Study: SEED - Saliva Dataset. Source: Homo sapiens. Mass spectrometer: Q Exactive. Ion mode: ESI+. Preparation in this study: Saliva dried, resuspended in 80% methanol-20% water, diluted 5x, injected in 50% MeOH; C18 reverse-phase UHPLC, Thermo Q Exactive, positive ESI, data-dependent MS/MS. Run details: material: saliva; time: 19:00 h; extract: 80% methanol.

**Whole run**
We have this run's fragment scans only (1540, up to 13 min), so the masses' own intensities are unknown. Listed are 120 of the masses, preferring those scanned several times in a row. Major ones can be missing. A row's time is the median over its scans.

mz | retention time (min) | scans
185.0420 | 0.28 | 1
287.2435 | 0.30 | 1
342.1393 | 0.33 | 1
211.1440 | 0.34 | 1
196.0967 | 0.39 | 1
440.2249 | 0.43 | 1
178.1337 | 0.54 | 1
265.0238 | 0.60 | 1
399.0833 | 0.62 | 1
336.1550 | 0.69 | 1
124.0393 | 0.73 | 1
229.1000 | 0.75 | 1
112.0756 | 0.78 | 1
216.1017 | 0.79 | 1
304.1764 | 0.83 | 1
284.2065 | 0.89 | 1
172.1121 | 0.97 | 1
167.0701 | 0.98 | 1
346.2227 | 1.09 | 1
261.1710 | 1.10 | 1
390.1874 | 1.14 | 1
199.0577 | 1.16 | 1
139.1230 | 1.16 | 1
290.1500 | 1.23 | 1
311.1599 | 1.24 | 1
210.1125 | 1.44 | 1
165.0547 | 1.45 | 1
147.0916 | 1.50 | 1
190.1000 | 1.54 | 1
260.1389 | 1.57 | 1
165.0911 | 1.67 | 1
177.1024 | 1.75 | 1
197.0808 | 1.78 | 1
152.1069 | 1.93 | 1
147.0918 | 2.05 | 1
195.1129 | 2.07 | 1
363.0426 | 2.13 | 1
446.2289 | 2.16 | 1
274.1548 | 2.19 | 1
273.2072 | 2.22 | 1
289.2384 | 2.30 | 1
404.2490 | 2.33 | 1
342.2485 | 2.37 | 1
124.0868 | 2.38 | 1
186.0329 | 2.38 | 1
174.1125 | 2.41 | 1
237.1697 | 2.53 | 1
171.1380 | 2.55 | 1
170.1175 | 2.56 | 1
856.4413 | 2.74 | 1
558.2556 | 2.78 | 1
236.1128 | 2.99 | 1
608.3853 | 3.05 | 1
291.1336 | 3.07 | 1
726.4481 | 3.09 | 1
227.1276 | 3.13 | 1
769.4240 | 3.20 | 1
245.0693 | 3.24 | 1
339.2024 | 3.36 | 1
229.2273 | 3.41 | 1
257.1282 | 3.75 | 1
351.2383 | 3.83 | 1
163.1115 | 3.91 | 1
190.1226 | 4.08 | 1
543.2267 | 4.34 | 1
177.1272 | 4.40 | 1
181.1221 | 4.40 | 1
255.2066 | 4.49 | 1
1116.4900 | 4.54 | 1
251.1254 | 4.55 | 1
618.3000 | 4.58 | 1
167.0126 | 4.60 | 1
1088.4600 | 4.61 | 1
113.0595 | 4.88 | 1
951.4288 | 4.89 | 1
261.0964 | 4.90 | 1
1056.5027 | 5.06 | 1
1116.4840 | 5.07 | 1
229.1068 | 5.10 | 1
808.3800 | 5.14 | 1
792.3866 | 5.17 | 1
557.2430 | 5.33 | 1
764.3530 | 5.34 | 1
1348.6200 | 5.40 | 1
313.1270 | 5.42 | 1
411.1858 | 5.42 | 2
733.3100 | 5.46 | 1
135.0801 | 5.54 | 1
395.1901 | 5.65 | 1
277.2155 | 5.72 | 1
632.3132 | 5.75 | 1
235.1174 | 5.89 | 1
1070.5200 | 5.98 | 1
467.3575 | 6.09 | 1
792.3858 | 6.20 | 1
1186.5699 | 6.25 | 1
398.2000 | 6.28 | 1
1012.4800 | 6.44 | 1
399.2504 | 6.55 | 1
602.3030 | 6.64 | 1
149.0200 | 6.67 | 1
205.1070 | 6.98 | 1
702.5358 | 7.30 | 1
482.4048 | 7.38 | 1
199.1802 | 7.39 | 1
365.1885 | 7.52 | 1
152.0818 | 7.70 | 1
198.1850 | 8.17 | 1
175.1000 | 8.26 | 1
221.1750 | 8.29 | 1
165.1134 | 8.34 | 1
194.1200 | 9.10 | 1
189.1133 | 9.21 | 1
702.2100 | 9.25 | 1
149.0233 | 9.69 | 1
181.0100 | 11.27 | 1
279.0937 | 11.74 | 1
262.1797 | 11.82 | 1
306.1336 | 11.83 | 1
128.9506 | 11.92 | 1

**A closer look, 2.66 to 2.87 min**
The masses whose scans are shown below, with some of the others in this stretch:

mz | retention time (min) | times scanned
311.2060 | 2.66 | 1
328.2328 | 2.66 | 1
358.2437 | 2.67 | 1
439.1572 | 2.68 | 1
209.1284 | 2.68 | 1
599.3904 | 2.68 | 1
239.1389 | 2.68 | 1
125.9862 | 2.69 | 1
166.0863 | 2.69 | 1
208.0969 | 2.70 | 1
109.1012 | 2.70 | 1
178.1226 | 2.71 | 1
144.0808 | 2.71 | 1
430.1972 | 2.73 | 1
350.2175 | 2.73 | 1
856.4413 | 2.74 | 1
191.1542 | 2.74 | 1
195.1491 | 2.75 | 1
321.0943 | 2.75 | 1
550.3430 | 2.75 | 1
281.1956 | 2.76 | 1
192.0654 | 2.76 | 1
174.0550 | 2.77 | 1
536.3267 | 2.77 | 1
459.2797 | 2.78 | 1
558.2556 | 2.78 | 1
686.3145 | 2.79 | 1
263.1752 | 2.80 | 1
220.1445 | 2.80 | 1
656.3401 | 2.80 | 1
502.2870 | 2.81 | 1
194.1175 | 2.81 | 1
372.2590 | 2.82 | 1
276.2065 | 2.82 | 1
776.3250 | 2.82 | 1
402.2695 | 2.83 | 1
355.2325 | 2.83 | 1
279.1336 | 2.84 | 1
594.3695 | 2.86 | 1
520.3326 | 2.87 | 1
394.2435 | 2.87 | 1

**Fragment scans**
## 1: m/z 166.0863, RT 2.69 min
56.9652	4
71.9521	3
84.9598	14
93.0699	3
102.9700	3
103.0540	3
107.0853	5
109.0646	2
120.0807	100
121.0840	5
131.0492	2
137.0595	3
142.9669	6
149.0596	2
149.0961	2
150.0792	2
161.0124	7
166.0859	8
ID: Likely formula C9H11NO2 ([M+H]+, ion C9H12NO2+). Confidence 0.95.
Chance of each structure for C9H11NO2 [M+H]+: Phenylalanine, NC(Cc1ccccc1)C(=O)O: 0.32 | something else: 0.68
Assigned peaks: m/z 107.0853 C8H11+ (CHNO2 lost) | m/z 120.0807 C8H10N+ (CH2O2 lost) | m/z 166.0859 C9H12NO2+ (precursor)

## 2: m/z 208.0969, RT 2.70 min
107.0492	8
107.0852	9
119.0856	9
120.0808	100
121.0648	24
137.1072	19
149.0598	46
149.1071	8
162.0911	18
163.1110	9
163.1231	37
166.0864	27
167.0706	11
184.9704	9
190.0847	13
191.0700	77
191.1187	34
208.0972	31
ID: Likely formula C11H13NO3 ([M+H]+, ion C11H14NO3+). Confidence 0.81.
Chance of each structure for C11H13NO3 [M+H]+: N-acetylphenylalanine, CC(=O)NC(Cc1ccccc1)C(=O)O: 0.10 | something else: 0.90
Assigned peaks: m/z 107.0492 C7H7O+ | m/z 107.0852 C8H11+ | m/z 119.0856 C9H11+ (C2H3NO3 lost) | m/z 120.0808 C8H10N+ (C3H4O3 lost) | m/z 121.0648 C8H9O+ (C3H5NO2 lost) | m/z 149.0598 C9H9O2+ (C2H5NO lost) | m/z 162.0911 C10H12NO+ (CH2O2 lost) | m/z 166.0864 C9H12NO2+ (C2H2O lost) | m/z 167.0706 C9H11O3+ (C2H3N lost) | m/z 191.0700 C11H11O3+ (NH3 lost) | m/z 208.0972 C11H14NO3+ (precursor)

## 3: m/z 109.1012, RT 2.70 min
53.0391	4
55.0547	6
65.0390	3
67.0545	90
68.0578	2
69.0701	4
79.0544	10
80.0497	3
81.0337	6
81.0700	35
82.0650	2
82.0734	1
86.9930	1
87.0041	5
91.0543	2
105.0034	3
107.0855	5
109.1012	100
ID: The ion is C8H13+. Possibly formed in the source. Confidence 1.00.
Assigned peaks: m/z 53.0391 C4H5+ (C4H8 lost) | m/z 55.0547 C4H7+ (C4H6 lost) | m/z 67.0545 C5H7+ (C3H6 lost) | m/z 69.0701 C5H9+ (C3H4 lost) | m/z 79.0544 C6H7+ (C2H6 lost) | m/z 81.0700 C6H9+ (C2H4 lost) | m/z 109.1012 C8H13+ (precursor)

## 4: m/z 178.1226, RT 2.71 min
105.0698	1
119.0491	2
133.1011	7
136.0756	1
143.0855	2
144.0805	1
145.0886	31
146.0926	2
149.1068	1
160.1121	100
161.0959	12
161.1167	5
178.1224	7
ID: The ion is C11H16NO+. Confidence 1.00. Class: Organooxygen compounds.
Assigned peaks: m/z 133.1011 C10H13+ (CH3NO lost) | m/z 145.0886 C10H11N+• | m/z 160.1121 C11H14N+ (H2O lost) | m/z 161.0959 C11H13O+ (NH3 lost) | m/z 178.1224 C11H16NO+ (precursor)

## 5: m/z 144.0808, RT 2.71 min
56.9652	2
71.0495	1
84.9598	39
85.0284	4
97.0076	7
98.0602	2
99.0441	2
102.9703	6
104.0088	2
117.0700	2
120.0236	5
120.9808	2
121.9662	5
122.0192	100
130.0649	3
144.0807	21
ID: Ion formula probably C10H10N+. This ion alone may not settle the call. Much of the strong signal is not assigned to this ion.

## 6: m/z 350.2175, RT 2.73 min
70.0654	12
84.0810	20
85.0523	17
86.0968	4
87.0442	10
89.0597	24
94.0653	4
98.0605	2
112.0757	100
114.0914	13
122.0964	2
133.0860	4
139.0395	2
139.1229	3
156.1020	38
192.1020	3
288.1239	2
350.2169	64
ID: Ion formula probably C16H32NO7+. This ion alone may not settle the call. Confidence 0.55.
Assigned peaks: m/z 70.0654 C4H8N+ | m/z 84.0810 C5H10N+ | m/z 87.0442 C4H7O2+ | m/z 89.0597 C4H9O2+ | m/z 112.0757 C6H10NO+ | m/z 114.0914 C6H12NO+ | m/z 133.0860 C6H13O3+ | m/z 156.1020 C8H14NO2+ | m/z 350.2169 C16H32NO7+ (precursor)

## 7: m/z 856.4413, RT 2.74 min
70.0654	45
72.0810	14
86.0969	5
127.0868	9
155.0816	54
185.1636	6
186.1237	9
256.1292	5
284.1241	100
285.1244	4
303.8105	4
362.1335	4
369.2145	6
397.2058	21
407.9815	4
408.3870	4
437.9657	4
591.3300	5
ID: Likely formula C37H61N9O14 ([M+H]+, ion C37H62N9O14+). Confidence 0.95.
Assigned peaks: m/z 70.0654 C4H8N+ | m/z 72.0810 C4H10N+ | m/z 86.0969 C5H12N+ | m/z 127.0868 C6H11N2O+ | m/z 155.0816 C7H11N2O2+ | m/z 186.1237 C8H16N3O2+ | m/z 256.1292 C11H18N3O4+ | m/z 284.1241 C12H18N3O5+ | m/z 285.1244 C16H17N2O3+

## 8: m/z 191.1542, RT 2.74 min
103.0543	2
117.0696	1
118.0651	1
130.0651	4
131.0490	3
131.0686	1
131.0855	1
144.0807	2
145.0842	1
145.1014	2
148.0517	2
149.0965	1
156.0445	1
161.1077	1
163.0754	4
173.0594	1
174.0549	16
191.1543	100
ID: Ion formula probably C12H19N2+. This ion alone may not settle the call.

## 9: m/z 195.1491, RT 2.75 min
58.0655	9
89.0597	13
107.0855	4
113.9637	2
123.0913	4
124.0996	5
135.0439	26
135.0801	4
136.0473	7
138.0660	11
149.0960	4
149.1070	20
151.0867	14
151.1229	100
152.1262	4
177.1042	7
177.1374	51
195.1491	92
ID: Ion formula probably C11H19N2O+. Confidence 0.84.
Assigned peaks: m/z 58.0655 C3H8N+ | m/z 107.0855 C8H11+ (C3H8N2O lost) | m/z 149.1070 C9H13N2+ (C2H6O lost) | m/z 151.0867 C8H11N2O+ (C3H8 lost) | m/z 151.1229 C9H15N2+ (C2H4O lost) | m/z 195.1491 C11H19N2O+ (precursor)

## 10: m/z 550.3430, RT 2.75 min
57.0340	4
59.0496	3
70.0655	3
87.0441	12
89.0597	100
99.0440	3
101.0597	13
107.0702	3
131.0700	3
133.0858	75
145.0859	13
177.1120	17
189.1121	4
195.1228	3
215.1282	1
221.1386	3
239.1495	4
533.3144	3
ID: Tentatively OCCOCCOCCOCC(COCCOCCO)(COCCOCCO)COCCOCCO or a related isomer (C23H48O13, [M+NH4]+). Confidence 0.52.
Assigned peaks: m/z 57.0340 C3H5O+ | m/z 87.0441 C4H7O2+ | m/z 89.0597 C4H9O2+ | m/z 101.0597 C5H9O2+ | m/z 133.0858 C6H13O3+ | m/z 145.0859 C7H13O3+ | m/z 177.1120 C8H17O4+ | m/z 189.1121 C9H17O4+ | m/z 239.1495 C10H23O6+

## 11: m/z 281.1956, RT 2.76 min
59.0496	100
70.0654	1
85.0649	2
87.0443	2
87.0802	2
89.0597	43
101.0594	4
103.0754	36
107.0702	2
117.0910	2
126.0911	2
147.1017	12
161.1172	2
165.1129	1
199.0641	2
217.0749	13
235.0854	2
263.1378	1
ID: Likely formula C13H28O6 ([M+H]+, ion C13H29O6+). Confidence 0.99. Class: Organooxygen compounds.
Assigned peaks: m/z 59.0496 C3H7O+ | m/z 89.0597 C4H9O2+ | m/z 103.0754 C5H11O2+ | m/z 147.1017 C7H15O3+

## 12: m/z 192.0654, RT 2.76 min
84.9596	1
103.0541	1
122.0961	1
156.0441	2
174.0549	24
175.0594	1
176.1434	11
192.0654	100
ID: Likely formula C10H9NO3 ([M+H]+, ion C10H10NO3+). Confidence 0.86.
Chance of each structure for C10H9NO3 [M+H]+: 7-(1-hydroxyethenyl)-4H-1,4-benzoxazin-3-one, C=C(O)c1ccc2c(c1)OCC(=O)N2: 0.14 | 1-oxo-3,4-dihydro-2H-isoquinoline-8-carboxylic acid, O=C(O)c1cccc2c1C(=O)NCC2: 0.05 | something else: 0.81
Assigned peaks: m/z 156.0441 C10H6NO+ (2 H2O lost) | m/z 174.0549 C10H8NO2+ (H2O lost) | m/z 192.0654 C10H10NO3+ (precursor)

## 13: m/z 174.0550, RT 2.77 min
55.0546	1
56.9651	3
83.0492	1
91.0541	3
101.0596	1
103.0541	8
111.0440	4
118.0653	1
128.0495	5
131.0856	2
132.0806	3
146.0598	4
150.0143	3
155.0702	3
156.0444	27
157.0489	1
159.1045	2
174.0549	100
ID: Comes out with scan 12, and the two masses fit one molecule, C10H9NO3, as [M+H]+ there and [M+H-H2O]+ here. The ion is then C10H8NO2+.
Assigned peaks: m/z 91.0541 C7H7+ (C3HNO2 lost) | m/z 103.0541 C8H7+ (C2HNO2 lost) | m/z 118.0653 C8H8N+ (C2O2 lost) | m/z 128.0495 C9H6N+ (CH2O2 lost) | m/z 146.0598 C9H8NO+ (CO lost) | m/z 156.0444 C10H6NO+ (H2O lost) | m/z 174.0549 C10H8NO2+ (precursor)

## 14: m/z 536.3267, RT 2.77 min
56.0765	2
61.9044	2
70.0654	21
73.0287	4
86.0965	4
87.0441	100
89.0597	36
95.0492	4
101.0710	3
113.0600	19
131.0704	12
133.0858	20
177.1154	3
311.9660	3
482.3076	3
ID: Ion formula probably C22H50NO13+. Confidence 0.84.
Assigned peaks: m/z 73.0287 C3H5O2+ | m/z 87.0441 C4H7O2+ | m/z 89.0597 C4H9O2+ | m/z 113.0600 C6H9O2+ | m/z 131.0704 C6H11O3+ | m/z 133.0858 C6H13O3+

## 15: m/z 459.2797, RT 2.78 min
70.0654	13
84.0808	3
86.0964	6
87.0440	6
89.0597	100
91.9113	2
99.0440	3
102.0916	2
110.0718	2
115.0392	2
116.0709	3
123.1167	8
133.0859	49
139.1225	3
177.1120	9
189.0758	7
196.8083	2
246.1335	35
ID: Low-mass fragments fit 133.0859 C6H13O3+, 123.1167 C9H15+, 89.0597 C4H9O2+, 87.0440 C4H7O2+, 86.0964 C5H12N+, 70.0654 C4H8N+. No formula scored well. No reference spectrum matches.

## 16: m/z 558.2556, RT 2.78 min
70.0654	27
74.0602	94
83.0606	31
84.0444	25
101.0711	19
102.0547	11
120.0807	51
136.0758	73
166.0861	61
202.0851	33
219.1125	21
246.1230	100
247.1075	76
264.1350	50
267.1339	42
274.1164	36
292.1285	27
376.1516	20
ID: Likely formula C27H35N5O8 ([M+H]+, ion C27H36N5O8+). Confidence 1.00. Class: Polypeptides.
Chance of each structure for C27H35N5O8 [M+H]+: CC(O)C(NC(=O)C(Cc1ccc(O)cc1)NC(=O)C(N)CCC(N)=O)C(=O)NC(Cc1ccccc1)C(=O)O (in silico): 0.21 | something else: 0.79
Assigned peaks: m/z 70.0654 C4H8N+ | m/z 74.0602 C3H8NO+ | m/z 83.0606 C4H7N2+ | m/z 84.0444 C4H6NO+ | m/z 101.0711 C4H9N2O+ | m/z 102.0547 C4H8NO2+ | m/z 120.0807 C8H10N+ | m/z 136.0758 C8H10NO+ | m/z 166.0861 C9H12NO2+ | m/z 202.0851 C10H10N4O+• | m/z 219.1125 C12H15N2O2+ | m/z 246.1230 C13H16N3O2+ | m/z 247.1075 C13H15N2O3+ | m/z 264.1350 C13H18N3O3+ | m/z 267.1339 C13H19N2O4+ | m/z 274.1164 C11H18N2O6+• | m/z 292.1285 C14H18N3O4+

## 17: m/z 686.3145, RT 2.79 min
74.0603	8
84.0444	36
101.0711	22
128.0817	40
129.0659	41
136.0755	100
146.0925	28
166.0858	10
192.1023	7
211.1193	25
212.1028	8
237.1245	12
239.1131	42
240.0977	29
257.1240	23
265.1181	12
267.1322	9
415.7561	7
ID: Likely formula C32H43N7O10 ([M+H]+, ion C32H44N7O10+). Confidence 0.98. Class: Polypeptides.
Chance of each structure for C32H43N7O10 [M+H]+: CC(O)C(NC(=O)C(Cc1ccc(O)cc1)NC(=O)C(CCC(N)=O)NC(=O)C(N)CCC(N)=O)C(=O)NC(Cc1ccccc1)C(=O)O (in silico): 0.21 | something else: 0.79
Assigned peaks: m/z 74.0603 C3H8NO+ | m/z 84.0444 C4H6NO+ | m/z 101.0711 C4H9N2O+ | m/z 128.0817 C5H10N3O+ | m/z 129.0659 C5H9N2O2+ | m/z 136.0755 C8H10NO+ | m/z 146.0925 C5H12N3O2+ | m/z 166.0858 C9H12NO2+ | m/z 192.1023 C11H14NO2+ | m/z 211.1193 C9H15N4O2+ | m/z 212.1028 C9H14N3O3+ | m/z 237.1245 C12H17N2O3+ | m/z 240.0977 C10H14N3O4+ | m/z 265.1181 C13H17N2O4+

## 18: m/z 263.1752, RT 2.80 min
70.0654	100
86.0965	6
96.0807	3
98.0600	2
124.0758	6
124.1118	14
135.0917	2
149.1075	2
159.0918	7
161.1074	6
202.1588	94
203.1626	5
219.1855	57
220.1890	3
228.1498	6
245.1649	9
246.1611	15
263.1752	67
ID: The ion is C15H23N2O2+. Confidence 0.97.
Assigned peaks: m/z 70.0654 C4H8N+ | m/z 86.0965 C5H12N+ | m/z 124.0758 C7H10NO+ | m/z 124.1118 C8H14N+ | m/z 159.0918 C10H11N2+ | m/z 161.1074 C10H13N2+ | m/z 202.1588 C14H20N+ (CH3NO2 lost) | m/z 219.1855 C14H23N2+ (CO2 lost) | m/z 245.1649 C15H21N2O+ (H2O lost) | m/z 263.1752 C15H23N2O2+ (precursor)

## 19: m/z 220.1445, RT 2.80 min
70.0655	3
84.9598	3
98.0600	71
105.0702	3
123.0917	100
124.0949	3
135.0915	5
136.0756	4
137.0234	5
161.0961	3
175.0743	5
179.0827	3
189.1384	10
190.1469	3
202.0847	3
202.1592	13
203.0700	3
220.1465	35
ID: Likely formula C12H17N3O ([M+H]+, ion C12H18N3O+). Confidence 0.83.
Assigned peaks: m/z 98.0600 C5H8NO+ | m/z 123.0917 C7H11N2+ (C5H7NO lost) | m/z 135.0915 C8H11N2+ (C4H7NO lost) | m/z 220.1465 C12H18N3O+ (precursor)

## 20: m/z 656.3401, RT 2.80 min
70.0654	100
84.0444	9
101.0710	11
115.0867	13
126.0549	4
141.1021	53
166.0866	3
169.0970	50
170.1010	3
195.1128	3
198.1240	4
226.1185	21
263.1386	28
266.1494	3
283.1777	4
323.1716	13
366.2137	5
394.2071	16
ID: Likely formula C32H45N7O8 ([M+H]+, ion C32H46N7O8+). Confidence 0.99. Class: Polypeptides.
Chance of each structure for C32H45N7O8 [M+H]+: CC(N)C(=O)N1CCCC1C(=O)N1CCCC1C(=O)NC(CCC(N)=O)C(=O)N1CCCC1C(=O)NC(Cc1ccccc1)C(=O)O (in silico): 0.22 | something else: 0.78
Assigned peaks: m/z 70.0654 C4H8N+ | m/z 84.0444 C4H6NO+ | m/z 101.0710 C4H9N2O+ | m/z 115.0867 C5H11N2O+ | m/z 141.1021 C7H13N2O+ | m/z 169.0970 C8H13N2O2+ | m/z 226.1185 C10H16N3O3+ | m/z 263.1386 C14H19N2O3+ | m/z 323.1716 C15H23N4O4+ | m/z 394.2071 C18H28N5O5+

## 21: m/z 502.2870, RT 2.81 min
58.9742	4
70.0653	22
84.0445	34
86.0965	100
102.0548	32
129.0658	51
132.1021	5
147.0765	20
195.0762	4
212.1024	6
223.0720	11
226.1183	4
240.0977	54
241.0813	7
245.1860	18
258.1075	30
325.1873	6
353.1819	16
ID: Likely formula C22H39N5O8 ([M+H]+, ion C22H40N5O8+). Confidence 0.99.
Assigned peaks: m/z 70.0653 C4H8N+ | m/z 84.0445 C4H6NO+ | m/z 86.0965 C5H12N+ | m/z 102.0548 C4H8NO2+ | m/z 129.0658 C5H9N2O2+ | m/z 132.1021 C6H14NO2+ | m/z 147.0765 C5H11N2O3+ | m/z 212.1024 C9H14N3O3+ | m/z 223.0720 C10H11N2O4+ | m/z 240.0977 C10H14N3O4+ | m/z 241.0813 C10H13N2O5+ | m/z 245.1860 C12H25N2O3+ | m/z 258.1075 C10H16N3O5+ | m/z 325.1873 C15H25N4O4+ | m/z 353.1819 C16H25N4O5+

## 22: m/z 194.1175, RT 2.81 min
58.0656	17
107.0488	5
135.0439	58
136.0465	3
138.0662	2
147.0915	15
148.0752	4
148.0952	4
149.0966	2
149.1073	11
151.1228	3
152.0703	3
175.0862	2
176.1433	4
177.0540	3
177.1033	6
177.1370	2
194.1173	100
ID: Likely formula C11H15NO2 ([M+H]+, ion C11H16NO2+). Confidence 0.84.
Assigned peaks: m/z 58.0656 C3H8N+ | m/z 107.0488 C7H7O+ (C4H9NO lost) | m/z 135.0439 C8H7O2+ (C3H9N lost) | m/z 148.0752 C9H10NO+ (C2H6O lost) | m/z 152.0703 C8H10NO2+ (C3H6 lost) | m/z 194.1173 C11H16NO2+ (precursor)

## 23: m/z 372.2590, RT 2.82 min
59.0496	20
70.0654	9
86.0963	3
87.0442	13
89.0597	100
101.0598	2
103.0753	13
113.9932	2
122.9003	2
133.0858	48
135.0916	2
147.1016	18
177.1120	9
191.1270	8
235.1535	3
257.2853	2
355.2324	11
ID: Likely formula C16H34O8 ([M+NH4]+, ion C16H38NO8+). Confidence 1.00. Class: Organooxygen compounds.
Chance of each structure for C16H34O8 [M+NH4]+: COCCOCCOCCOCCOCCOCCOCCOC: 0.08 | CC(O)COC(C)COCCOCCOCCOCCOCCO (in silico): 0.06 | OCCCOCCOCCOCCOCCOCCOCCCO: 0.04 | something else: 0.82
Assigned peaks: m/z 59.0496 C3H7O+ | m/z 87.0442 C4H7O2+ | m/z 89.0597 C4H9O2+ | m/z 103.0753 C5H11O2+ | m/z 133.0858 C6H13O3+ | m/z 147.1016 C7H15O3+ | m/z 177.1120 C8H17O4+ | m/z 191.1270 C9H19O4+ | m/z 355.2324 C16H35O8+ (NH3 lost)

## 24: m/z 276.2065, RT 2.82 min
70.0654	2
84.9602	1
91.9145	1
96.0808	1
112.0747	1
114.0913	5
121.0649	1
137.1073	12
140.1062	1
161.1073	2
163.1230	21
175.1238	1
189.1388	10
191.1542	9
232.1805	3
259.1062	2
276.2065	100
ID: Ion formula probably C16H26N3O+. Confidence 0.75.
Assigned peaks: m/z 70.0654 C4H8N+ | m/z 96.0808 C6H10N+ | m/z 114.0913 C6H12NO+ | m/z 121.0649 C8H9O+ | m/z 137.1073 C8H13N2+ | m/z 140.1062 C8H14NO+ | m/z 161.1073 C10H13N2+ | m/z 163.1230 C10H15N2+ | m/z 175.1238 C11H15N2+ | m/z 189.1388 C12H17N2+ (C4H9NO lost) | m/z 191.1542 C12H19N2+ (C4H7NO lost) | m/z 232.1805 C14H22N3+ (C2H4O lost) | m/z 276.2065 C16H26N3O+ (precursor)

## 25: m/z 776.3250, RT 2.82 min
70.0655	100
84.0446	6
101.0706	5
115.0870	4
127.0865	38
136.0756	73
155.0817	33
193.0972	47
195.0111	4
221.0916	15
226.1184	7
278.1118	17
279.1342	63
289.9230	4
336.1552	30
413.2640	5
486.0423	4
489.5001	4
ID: Likely formula C38H45N7O11 ([M+H]+, ion C38H46N7O11+). Confidence 0.96. Class: Polypeptides.
Chance of each structure for C38H45N7O11 [M+H]+: NCC(=O)NC(Cc1ccc(O)cc1)C(=O)NCC(=O)NC(Cc1ccc(O)cc1)C(=O)NCC(=O)N1CCCC1C(=O)NC(Cc1ccc(O)cc1)C(=O)O (in silico): 0.18 | something else: 0.82
Assigned peaks: m/z 70.0655 C4H8N+ | m/z 84.0446 C4H6NO+ | m/z 101.0706 C4H9N2O+ | m/z 115.0870 C5H11N2O+ | m/z 127.0865 C6H11N2O+ | m/z 136.0756 C8H10NO+ | m/z 155.0817 C7H11N2O2+ | m/z 193.0972 C10H13N2O2+ | m/z 221.0916 C11H13N2O3+ | m/z 226.1184 C10H16N3O3+ | m/z 413.2640 C21H37N2O6+

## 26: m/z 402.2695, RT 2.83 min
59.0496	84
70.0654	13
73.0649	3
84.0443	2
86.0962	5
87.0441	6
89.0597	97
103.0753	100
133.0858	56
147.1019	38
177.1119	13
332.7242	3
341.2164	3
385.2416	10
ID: [M+NH4]+ of C17H36O9; best candidate, uncertain: COCCOCCOCCOCCOCCOCCOCCOCCO. Confidence 0.70. Class: Organooxygen compounds.
Chance of each structure for C17H36O9 [M+NH4]+: COCCOCCOCCOCCOCCOCCOCCOCCO: 0.70 | something else: 0.30
Assigned peaks: m/z 59.0496 C3H7O+ | m/z 87.0441 C4H7O2+ | m/z 89.0597 C4H9O2+ | m/z 103.0753 C5H11O2+ | m/z 133.0858 C6H13O3+ | m/z 147.1019 C7H15O3+ | m/z 177.1119 C8H17O4+ | m/z 385.2416 C17H37O9+ (NH3 lost)

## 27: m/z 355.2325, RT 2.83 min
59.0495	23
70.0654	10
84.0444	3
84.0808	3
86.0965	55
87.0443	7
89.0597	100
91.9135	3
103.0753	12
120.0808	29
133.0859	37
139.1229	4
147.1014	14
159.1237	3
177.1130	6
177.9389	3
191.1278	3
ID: Elutes with scan 23, and together they fit one molecule, C16H34O8, as [M+NH4]+ there and [M+H]+ here. Without that clue: Low-mass fragments fit 147.1014 C7H15O3+, 133.0859 C6H13O3+, 120.0808 C8H10N+, 103.0753 C5H11O2+, 89.0597 C4H9O2+, 87.0443 C4H7O2+, 86.0965 C5H12N+, 70.0654 C4H8N+, 59.0495 C3H7O+. No formula scored well. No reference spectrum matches.

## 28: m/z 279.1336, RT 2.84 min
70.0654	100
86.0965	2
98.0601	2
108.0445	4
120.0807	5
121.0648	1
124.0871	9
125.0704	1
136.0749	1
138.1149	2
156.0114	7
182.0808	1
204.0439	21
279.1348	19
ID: [M+H]+ of C14H18N2O4; probably prolyltyrosine, O=C(O)C(Cc1ccc(O)cc1)NC(=O)C1CCCN1 or a near isomer. Confidence 0.72. Class: Carboxylic acids and derivatives.
Assigned peaks: m/z 70.0654 C4H8N+ | m/z 120.0807 C8H10N+ | m/z 279.1348 C14H19N2O4+ (precursor)

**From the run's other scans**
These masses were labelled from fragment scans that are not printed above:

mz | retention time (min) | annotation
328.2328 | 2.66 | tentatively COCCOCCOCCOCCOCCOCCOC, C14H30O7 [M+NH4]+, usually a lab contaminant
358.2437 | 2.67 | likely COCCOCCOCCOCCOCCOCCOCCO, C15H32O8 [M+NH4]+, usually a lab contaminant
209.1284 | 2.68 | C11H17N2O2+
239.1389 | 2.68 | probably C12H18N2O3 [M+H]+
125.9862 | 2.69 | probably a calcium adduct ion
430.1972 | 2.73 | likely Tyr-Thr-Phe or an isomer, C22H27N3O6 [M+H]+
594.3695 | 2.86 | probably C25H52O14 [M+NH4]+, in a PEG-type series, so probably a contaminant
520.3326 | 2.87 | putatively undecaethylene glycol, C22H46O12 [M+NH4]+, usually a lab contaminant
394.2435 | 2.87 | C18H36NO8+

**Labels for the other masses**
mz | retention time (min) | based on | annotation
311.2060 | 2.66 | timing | probably [M+H]+ of the molecule that gives 328.2328 (tentatively COCCOCCOCCOCCOCCOCCOC), usually a lab contaminant
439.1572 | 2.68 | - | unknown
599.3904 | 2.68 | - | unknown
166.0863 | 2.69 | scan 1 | probably C9H11NO2 [M+H]+
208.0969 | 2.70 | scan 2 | probably C11H13NO3 [M+H]+
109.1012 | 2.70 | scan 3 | C8H13+
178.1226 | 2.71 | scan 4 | C11H16NO+
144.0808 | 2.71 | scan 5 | tentatively C10H10N+ (the spectrum may be mixed)
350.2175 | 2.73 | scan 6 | tentatively C16H32NO7+
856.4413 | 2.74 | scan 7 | probably C37H61N9O14 [M+H]+
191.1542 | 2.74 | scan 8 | tentatively C12H19N2+
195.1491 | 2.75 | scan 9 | tentatively C11H19N2O+
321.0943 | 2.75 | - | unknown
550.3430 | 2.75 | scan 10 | tentatively OCCOCCOCCOCC(COCCOCCO)(COCCOCCO)COCCOCCO or an isomer, C23H48O13 [M+NH4]+, usually a lab contaminant
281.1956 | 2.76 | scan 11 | probably C13H28O6 [M+H]+
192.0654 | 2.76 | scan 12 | probably C10H9NO3 [M+H]+
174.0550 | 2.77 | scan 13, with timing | probably [M+H-H2O]+ of the molecule that gives 192.0654 (C10H9NO3)
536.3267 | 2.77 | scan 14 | tentatively C22H50NO13+
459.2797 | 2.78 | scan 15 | unknown
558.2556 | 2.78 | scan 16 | probably C27H35N5O8 [M+H]+
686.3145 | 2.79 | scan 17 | probably C32H43N7O10 [M+H]+
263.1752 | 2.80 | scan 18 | C15H23N2O2+
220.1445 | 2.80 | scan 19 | probably C12H17N3O [M+H]+
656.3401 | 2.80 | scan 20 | probably C32H45N7O8 [M+H]+
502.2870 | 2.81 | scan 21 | probably C22H39N5O8 [M+H]+
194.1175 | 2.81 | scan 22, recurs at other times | probably C11H15NO2 [M+H]+ (perhaps background, or a peak's tail)
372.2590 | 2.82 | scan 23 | probably C16H34O8 [M+NH4]+
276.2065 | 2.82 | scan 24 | tentatively C16H26N3O+
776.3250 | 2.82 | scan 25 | probably C38H45N7O11 [M+H]+
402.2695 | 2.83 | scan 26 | tentatively COCCOCCOCCOCCOCCOCCOCCOCCO, C17H36O9 [M+NH4]+, usually a lab contaminant
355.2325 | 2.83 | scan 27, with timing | probably [M+H]+ of the molecule that gives 372.2590 (C16H34O8)
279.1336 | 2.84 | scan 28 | likely prolyltyrosine or an isomer, C14H18N2O4 [M+H]+

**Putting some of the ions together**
- At 2.66 min, 2 masses probably come from one molecule, tentatively COCCOCCOCCOCCOCCOCCOC (C14H30O7), usually a lab contaminant: 328.2328 [M+NH4]+ and 311.2060 [M+H]+.
- At 2.76 min, 2 masses probably come from one molecule, C10H9NO3: 192.0654 [M+H]+ and 174.0550 [M+H-H2O]+.
- At 2.82 min, 2 masses probably come from one molecule, C16H34O8: 372.2590 [M+NH4]+ and 355.2325 [M+H]+.